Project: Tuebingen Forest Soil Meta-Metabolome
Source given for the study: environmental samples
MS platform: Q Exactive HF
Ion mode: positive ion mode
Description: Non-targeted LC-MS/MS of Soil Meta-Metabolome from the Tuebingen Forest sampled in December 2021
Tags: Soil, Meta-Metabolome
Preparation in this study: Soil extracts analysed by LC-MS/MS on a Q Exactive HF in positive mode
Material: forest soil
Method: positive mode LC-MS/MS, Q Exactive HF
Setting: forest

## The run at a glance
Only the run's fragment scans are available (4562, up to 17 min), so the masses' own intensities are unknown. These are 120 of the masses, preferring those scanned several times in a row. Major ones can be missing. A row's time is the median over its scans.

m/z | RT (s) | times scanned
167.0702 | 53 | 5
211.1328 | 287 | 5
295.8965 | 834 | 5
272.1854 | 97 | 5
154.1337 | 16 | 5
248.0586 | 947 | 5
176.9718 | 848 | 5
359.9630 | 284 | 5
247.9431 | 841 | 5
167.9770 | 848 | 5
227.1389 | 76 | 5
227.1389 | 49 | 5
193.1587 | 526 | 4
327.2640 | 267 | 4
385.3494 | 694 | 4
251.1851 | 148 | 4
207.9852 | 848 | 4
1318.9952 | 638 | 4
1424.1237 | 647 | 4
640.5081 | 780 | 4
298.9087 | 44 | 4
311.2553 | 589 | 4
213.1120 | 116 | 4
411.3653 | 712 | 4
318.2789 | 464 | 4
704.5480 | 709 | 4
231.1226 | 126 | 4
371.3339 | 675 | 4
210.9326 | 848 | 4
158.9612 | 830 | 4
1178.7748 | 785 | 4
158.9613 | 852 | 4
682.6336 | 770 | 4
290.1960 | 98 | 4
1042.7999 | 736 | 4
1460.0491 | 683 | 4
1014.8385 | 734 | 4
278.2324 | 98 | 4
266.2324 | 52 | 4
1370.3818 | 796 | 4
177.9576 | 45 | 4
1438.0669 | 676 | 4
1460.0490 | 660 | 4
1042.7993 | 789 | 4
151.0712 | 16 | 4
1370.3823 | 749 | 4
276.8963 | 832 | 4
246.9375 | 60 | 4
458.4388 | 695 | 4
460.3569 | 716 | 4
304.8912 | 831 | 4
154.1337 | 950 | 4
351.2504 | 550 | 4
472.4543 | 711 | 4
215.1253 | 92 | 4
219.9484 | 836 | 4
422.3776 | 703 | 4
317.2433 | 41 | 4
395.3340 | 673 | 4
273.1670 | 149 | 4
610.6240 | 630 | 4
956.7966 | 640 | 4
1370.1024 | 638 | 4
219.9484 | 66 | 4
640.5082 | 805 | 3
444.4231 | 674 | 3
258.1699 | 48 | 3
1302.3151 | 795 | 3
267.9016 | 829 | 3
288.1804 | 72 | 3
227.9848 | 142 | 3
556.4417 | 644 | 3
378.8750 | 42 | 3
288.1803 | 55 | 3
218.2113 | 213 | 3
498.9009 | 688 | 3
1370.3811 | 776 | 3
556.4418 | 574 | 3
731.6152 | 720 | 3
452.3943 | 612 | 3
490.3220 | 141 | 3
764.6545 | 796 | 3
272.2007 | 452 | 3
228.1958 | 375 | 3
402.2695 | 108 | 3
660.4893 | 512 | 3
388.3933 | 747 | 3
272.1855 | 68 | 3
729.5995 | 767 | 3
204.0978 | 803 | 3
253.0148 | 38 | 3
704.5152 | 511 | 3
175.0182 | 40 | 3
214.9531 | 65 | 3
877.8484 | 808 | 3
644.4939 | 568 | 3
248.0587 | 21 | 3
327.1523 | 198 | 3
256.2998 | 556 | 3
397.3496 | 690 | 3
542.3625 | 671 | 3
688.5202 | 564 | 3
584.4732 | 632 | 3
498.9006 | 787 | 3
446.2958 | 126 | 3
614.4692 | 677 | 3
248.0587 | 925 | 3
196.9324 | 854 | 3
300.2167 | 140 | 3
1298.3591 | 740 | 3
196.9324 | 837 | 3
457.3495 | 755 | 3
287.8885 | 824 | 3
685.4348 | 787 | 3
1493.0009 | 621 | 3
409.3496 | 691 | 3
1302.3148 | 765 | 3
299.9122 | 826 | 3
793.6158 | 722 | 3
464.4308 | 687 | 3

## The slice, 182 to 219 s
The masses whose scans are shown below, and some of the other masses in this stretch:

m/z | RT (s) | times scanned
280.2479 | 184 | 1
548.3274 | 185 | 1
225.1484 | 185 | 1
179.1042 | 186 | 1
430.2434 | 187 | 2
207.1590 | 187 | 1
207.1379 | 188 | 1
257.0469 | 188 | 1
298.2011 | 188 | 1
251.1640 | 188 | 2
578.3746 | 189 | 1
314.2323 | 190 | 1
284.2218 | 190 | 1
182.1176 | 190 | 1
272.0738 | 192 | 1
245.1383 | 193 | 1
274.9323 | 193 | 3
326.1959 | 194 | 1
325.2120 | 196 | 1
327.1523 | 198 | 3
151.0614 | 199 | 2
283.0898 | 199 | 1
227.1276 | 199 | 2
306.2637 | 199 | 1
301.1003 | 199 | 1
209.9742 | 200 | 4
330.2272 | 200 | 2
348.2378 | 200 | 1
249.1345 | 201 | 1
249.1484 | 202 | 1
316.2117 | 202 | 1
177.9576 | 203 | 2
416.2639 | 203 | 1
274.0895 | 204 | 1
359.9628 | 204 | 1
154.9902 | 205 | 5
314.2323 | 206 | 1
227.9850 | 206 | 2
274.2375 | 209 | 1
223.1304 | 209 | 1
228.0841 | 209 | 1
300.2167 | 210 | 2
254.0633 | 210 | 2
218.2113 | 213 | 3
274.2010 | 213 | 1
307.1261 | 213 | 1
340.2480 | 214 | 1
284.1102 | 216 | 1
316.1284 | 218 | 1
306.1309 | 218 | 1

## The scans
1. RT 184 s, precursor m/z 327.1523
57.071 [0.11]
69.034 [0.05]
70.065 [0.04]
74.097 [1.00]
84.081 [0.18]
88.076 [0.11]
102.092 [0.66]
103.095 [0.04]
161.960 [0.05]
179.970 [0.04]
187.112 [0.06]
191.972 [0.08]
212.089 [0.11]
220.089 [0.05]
Formula candidates: C19H23N2OS+, score 0.86. If right, neutral C19H22N2OS, [M+H]+. If C19H23N2OS+: assigned ions: 187.112 C13H15O+, 102.092 C5H12NO+, 88.076 C4H10NO+, 84.081 C5H10N+, 74.097 C4H12N+, 70.065 C4H8N+, 69.034 C4H5O+, 57.071 C4H9+. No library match.

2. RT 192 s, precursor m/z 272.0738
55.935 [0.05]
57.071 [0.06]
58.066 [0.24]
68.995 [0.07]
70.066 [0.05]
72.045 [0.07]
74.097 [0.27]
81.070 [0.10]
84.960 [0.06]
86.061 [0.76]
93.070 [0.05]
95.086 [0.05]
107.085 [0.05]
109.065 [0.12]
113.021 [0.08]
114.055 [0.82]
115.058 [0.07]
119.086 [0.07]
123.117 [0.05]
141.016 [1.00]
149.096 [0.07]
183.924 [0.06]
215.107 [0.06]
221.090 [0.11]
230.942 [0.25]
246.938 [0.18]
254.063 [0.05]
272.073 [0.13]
Formula candidates: C9H15NNaO7+, score 0.52. If right, neutral C9H15NO7, [M+Na]+. If C9H15NNaO7+: fragments: 141.016 C4H6NaO4+, 114.055 C5H8NO2+, 113.021 C3H6NaO3+, 109.065 C7H9O+, 107.085 C8H11+, 95.086 C7H11+, 93.070 C7H9+, 86.061 C4H8NO+, 81.070 C6H9+, 74.097 C4H12N+, 72.045 C3H6NO+, 70.066 C4H8N+, 68.995 CH2NaO2+, 58.066 C3H8N+, 57.071 C4H9+. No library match.

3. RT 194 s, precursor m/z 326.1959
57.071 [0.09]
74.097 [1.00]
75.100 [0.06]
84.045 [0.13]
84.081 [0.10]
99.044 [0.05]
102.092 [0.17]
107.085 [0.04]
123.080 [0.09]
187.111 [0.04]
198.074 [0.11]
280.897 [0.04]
Likely formula C17H27NO5 ([M+H]+, ion C17H28NO5+).
Peaks:
- 57.071 = C4H9+
- 74.097 = C4H12N+
- 84.045 = C4H6NO+
- 84.081 = C5H10N+
- 99.044 = C5H7O2+
- 102.092 = C5H12NO+
- 107.085 = C8H11+
- 123.080 = C8H11O+

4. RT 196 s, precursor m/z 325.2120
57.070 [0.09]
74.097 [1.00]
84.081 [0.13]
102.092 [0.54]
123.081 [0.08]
Tentative composition C17H29N2O4+. This spectrum alone may not be enough to confirm it.
Peaks:
- 57.070 = C4H9+
- 74.097 = C4H12N+
- 84.081 = C5H10N+
- 102.092 = C5H12NO+
- 123.081 = C8H11O+

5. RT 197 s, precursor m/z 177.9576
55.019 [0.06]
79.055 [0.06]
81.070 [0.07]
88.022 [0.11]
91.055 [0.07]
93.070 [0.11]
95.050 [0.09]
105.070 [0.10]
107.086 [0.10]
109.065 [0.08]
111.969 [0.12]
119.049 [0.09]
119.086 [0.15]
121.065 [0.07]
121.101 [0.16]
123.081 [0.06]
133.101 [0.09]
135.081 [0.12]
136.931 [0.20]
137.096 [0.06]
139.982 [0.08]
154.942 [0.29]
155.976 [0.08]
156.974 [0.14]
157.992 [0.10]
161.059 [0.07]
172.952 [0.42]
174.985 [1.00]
No confident formula. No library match.

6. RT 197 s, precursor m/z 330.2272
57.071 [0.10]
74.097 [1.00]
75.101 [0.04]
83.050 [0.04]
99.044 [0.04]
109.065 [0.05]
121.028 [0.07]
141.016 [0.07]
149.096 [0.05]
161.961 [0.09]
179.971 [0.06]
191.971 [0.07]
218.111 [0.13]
Ion formula C17H32NO5+; adduct and structure open.
Peaks:
- 57.071 = C4H9+
- 74.097 = C4H12N+
- 83.050 = C5H7O+
- 99.044 = C5H7O2+
- 109.065 = C7H9O+
- 121.028 = C7H5O2+
- 149.096 = C10H13O+

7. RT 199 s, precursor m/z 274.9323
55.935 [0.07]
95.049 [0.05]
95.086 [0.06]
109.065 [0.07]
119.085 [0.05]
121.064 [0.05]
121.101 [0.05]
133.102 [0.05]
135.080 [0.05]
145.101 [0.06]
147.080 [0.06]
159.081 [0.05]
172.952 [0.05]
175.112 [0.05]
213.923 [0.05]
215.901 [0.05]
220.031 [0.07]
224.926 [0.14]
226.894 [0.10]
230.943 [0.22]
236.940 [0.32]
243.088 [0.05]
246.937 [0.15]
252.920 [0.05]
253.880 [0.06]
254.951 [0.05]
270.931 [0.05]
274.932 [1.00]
Mass differences fit CO to 246.937, CO2 to 230.943. No confident formula. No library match.

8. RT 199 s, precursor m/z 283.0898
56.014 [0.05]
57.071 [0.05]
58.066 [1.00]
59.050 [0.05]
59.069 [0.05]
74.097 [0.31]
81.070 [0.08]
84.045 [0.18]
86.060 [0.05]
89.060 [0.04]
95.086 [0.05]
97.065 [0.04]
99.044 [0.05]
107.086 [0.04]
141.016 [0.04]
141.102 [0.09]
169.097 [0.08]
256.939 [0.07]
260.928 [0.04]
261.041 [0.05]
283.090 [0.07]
Formula candidates: C16H15N2OS+, score 0.52; C10H16N2NaO6+, score 0.10. If right, neutral C16H14N2OS, [M+H]+. If C16H15N2OS+: fragments: 107.086 C8H11+, 97.065 C6H9O+, 86.060 C4H8NO+, 84.045 C4H6NO+, 81.070 C6H9+, 59.050 C3H7O+, 58.066 C3H8N+, 57.071 C4H9+, 56.014 C2H2NO+. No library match.

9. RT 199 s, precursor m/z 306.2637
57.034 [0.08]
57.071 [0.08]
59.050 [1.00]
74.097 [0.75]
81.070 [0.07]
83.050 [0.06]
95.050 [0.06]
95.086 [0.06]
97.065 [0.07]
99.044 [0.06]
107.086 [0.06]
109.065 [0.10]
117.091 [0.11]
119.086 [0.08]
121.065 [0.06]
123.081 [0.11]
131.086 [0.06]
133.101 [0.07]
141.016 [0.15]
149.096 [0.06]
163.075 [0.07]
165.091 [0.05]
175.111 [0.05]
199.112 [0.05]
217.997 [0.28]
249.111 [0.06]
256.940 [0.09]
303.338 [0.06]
Tentative composition C16H36NO4+. This spectrum alone may not be enough to confirm it.
Peaks:
- 57.034 = C3H5O+
- 57.071 = C4H9+
- 59.050 = C3H7O+
- 74.097 = C4H12N+
- 81.070 = C6H9+
- 83.050 = C5H7O+
- 95.050 = C6H7O+
- 95.086 = C7H11+
- 97.065 = C6H9O+
- 99.044 = C5H7O2+
- 107.086 = C8H11+
- 109.065 = C7H9O+
- 117.091 = C6H13O2+
- 119.086 = C9H11+
- 121.065 = C8H9O+
- 123.081 = C8H11O+
- 131.086 = C10H11+
- 133.101 = C10H13+
- 149.096 = C10H13O+
Candidates for C16H35NO4 [M+H]+, with the chance of each:
- 2-[2-[2-(2-hydroxyethoxy)ethyl-octylamino]ethoxy]ethanol, CCCCCCCCN(CCOCCO)CCOCCO, p=41%
- not listed, p=59%

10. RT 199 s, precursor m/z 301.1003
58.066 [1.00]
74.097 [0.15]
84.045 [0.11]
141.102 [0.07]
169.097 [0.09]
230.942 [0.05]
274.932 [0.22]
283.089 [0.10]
Low-mass fragments fit 141.102 C7H13N2O+, 84.045 C4H6NO+, 74.097 C4H12N+. No confident formula. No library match.

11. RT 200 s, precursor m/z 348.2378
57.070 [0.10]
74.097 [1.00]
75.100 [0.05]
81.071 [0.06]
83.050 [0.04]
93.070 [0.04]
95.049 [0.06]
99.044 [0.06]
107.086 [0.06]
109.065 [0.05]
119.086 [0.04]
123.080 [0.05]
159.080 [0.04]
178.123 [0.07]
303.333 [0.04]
Ion formula C17H34NO6+; adduct and structure open.
Peaks:
- 57.070 = C4H9+
- 74.097 = C4H12N+
- 81.071 = C6H9+
- 83.050 = C5H7O+
- 93.070 = C7H9+
- 95.049 = C6H7O+
- 99.044 = C5H7O2+
- 107.086 = C8H11+
- 109.065 = C7H9O+
- 119.086 = C9H11+
- 123.080 = C8H11O+
- 159.080 = C11H11O+
- 178.123 = C11H16NO+

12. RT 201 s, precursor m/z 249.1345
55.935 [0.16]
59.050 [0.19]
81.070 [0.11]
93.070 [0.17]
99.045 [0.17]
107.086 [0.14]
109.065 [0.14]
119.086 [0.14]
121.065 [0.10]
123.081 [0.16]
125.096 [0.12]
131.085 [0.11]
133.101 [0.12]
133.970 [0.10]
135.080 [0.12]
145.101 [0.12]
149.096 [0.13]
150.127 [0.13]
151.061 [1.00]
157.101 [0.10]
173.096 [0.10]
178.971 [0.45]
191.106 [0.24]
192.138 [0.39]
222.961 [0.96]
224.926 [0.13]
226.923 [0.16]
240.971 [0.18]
Low-mass fragments fit 151.061 C6H7N4O+, 119.086 C9H11+, 93.070 C7H9+, 81.070 C6H9+. No confident formula. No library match.

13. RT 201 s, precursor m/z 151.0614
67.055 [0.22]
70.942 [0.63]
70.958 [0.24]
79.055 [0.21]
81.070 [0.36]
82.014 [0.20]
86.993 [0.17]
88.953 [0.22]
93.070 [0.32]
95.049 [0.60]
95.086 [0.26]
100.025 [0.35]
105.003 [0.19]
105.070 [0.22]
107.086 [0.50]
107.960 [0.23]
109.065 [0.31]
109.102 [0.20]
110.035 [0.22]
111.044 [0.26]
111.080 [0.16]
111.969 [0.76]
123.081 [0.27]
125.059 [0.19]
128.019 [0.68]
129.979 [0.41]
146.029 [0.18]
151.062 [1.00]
Ion formula C6H7N4O+; adduct and structure open. A better scan would help confirm this. Much of the strong signal is not assigned to this ion.

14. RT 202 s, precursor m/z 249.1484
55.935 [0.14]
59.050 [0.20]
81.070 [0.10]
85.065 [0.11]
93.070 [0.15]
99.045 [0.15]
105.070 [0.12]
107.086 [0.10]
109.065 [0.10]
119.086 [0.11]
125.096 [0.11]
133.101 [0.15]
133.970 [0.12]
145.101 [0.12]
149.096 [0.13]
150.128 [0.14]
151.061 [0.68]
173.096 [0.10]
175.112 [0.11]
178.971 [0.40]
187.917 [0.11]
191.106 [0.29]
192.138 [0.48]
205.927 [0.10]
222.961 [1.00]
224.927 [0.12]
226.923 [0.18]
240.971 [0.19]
Likely formula C15H20O3 ([M+H]+, ion C15H21O3+). Much of the strong signal is not assigned to this ion.

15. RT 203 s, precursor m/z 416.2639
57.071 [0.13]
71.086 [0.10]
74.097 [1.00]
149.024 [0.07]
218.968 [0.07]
Formula candidates: C21H38NO7+, score 0.80. If C21H38NO7+: fragments: 149.024 C8H5O3+, 71.086 C5H11+, 57.071 C4H9+. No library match.

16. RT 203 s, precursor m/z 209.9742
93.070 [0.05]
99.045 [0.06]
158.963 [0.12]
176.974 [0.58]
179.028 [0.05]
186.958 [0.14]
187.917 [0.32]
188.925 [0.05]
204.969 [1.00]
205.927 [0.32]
No confident formula. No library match.

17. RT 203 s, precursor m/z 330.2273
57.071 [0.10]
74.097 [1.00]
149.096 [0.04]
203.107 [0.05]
Ion formula C17H32NO5+; adduct and structure open.
Peaks:
- 57.071 = C4H9+
- 149.096 = C10H13O+

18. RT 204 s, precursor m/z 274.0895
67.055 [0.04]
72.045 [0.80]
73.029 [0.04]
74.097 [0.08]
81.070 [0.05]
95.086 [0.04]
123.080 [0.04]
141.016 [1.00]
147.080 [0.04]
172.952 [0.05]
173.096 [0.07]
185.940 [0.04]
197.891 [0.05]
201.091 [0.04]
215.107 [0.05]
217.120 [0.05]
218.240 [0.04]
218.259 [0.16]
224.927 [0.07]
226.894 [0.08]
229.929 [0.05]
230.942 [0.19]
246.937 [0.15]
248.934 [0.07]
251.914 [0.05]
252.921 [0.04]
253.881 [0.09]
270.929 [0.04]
Low-mass fragments fit 74.097 C4H12N+, 72.045 C3H6NO+. No confident formula. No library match.

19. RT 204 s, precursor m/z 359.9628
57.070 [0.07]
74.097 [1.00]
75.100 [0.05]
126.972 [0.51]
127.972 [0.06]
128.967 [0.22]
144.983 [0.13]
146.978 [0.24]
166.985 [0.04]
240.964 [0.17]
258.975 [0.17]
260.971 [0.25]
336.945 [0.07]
Likely inorganic or metal-containing ion.

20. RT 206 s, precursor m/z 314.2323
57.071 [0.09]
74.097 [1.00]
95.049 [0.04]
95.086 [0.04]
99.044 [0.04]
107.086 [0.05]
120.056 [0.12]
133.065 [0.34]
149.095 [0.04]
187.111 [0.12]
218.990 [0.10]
Ion formula C17H32NO4+; adduct and structure open.
Peaks:
- 57.071 = C4H9+
- 74.097 = C4H12N+
- 95.049 = C6H7O+
- 95.086 = C7H11+
- 99.044 = C5H7O2+
- 107.086 = C8H11+
- 133.065 = C9H9O+

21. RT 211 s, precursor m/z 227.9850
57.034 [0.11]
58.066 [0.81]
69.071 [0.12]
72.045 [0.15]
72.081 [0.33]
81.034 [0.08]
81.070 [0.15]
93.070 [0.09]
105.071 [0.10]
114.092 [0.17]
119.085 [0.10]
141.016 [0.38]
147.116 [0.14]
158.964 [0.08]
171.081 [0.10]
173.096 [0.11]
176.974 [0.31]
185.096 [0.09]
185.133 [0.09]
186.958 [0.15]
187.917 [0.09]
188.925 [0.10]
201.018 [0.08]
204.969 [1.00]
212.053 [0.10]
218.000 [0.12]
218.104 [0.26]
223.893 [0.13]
No confident formula. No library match.

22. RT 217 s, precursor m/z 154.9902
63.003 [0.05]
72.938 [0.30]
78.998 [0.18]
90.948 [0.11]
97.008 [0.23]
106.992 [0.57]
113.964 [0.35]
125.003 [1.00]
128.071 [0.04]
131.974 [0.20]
Reads as iron adduct ion (FeC4H7N2O+). A better scan would help confirm this.

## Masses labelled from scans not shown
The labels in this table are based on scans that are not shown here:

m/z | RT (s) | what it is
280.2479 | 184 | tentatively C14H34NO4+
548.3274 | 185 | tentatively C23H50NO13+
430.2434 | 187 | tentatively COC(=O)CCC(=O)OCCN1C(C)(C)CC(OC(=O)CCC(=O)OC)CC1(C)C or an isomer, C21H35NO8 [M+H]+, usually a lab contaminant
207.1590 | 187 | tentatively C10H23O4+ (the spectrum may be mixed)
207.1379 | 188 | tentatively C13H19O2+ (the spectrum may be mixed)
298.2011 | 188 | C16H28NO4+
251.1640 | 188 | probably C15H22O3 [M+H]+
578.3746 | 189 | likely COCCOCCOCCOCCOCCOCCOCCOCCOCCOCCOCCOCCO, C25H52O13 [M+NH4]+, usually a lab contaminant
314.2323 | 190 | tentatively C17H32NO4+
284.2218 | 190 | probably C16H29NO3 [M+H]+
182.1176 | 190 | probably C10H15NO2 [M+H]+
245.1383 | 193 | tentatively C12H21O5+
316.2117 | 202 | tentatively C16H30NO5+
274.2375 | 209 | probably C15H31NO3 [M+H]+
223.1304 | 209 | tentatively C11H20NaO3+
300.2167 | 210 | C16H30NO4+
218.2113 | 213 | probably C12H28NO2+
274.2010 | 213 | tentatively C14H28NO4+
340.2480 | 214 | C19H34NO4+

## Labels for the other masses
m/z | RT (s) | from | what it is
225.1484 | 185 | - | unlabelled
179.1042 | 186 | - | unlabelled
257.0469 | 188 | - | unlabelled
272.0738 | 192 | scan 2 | unlabelled
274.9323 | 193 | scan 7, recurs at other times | unlabelled (perhaps background, or a peak's tail)
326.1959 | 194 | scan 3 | probably C17H27NO5 [M+H]+
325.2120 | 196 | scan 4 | tentatively C17H29N2O4+
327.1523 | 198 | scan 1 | unlabelled
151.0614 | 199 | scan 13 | probably C6H7N4O+ (the spectrum may be mixed)
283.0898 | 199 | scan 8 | unlabelled
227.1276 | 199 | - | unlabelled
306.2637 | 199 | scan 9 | tentatively C16H36NO4+
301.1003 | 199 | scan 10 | unlabelled
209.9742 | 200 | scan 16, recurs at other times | unlabelled (perhaps background, or a peak's tail)
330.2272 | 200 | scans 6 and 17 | C17H32NO5+
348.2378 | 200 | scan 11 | C17H34NO6+
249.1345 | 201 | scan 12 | unlabelled
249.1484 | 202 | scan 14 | probably C15H20O3 [M+H]+ (the spectrum may be mixed)
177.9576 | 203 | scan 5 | unlabelled
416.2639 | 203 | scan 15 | unlabelled
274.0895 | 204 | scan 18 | unlabelled
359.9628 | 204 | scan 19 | probably an inorganic or metal-containing ion
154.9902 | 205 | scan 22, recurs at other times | probably an iron adduct ion (perhaps background, or a peak's tail)
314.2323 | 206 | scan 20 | C17H32NO4+
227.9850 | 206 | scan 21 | unlabelled
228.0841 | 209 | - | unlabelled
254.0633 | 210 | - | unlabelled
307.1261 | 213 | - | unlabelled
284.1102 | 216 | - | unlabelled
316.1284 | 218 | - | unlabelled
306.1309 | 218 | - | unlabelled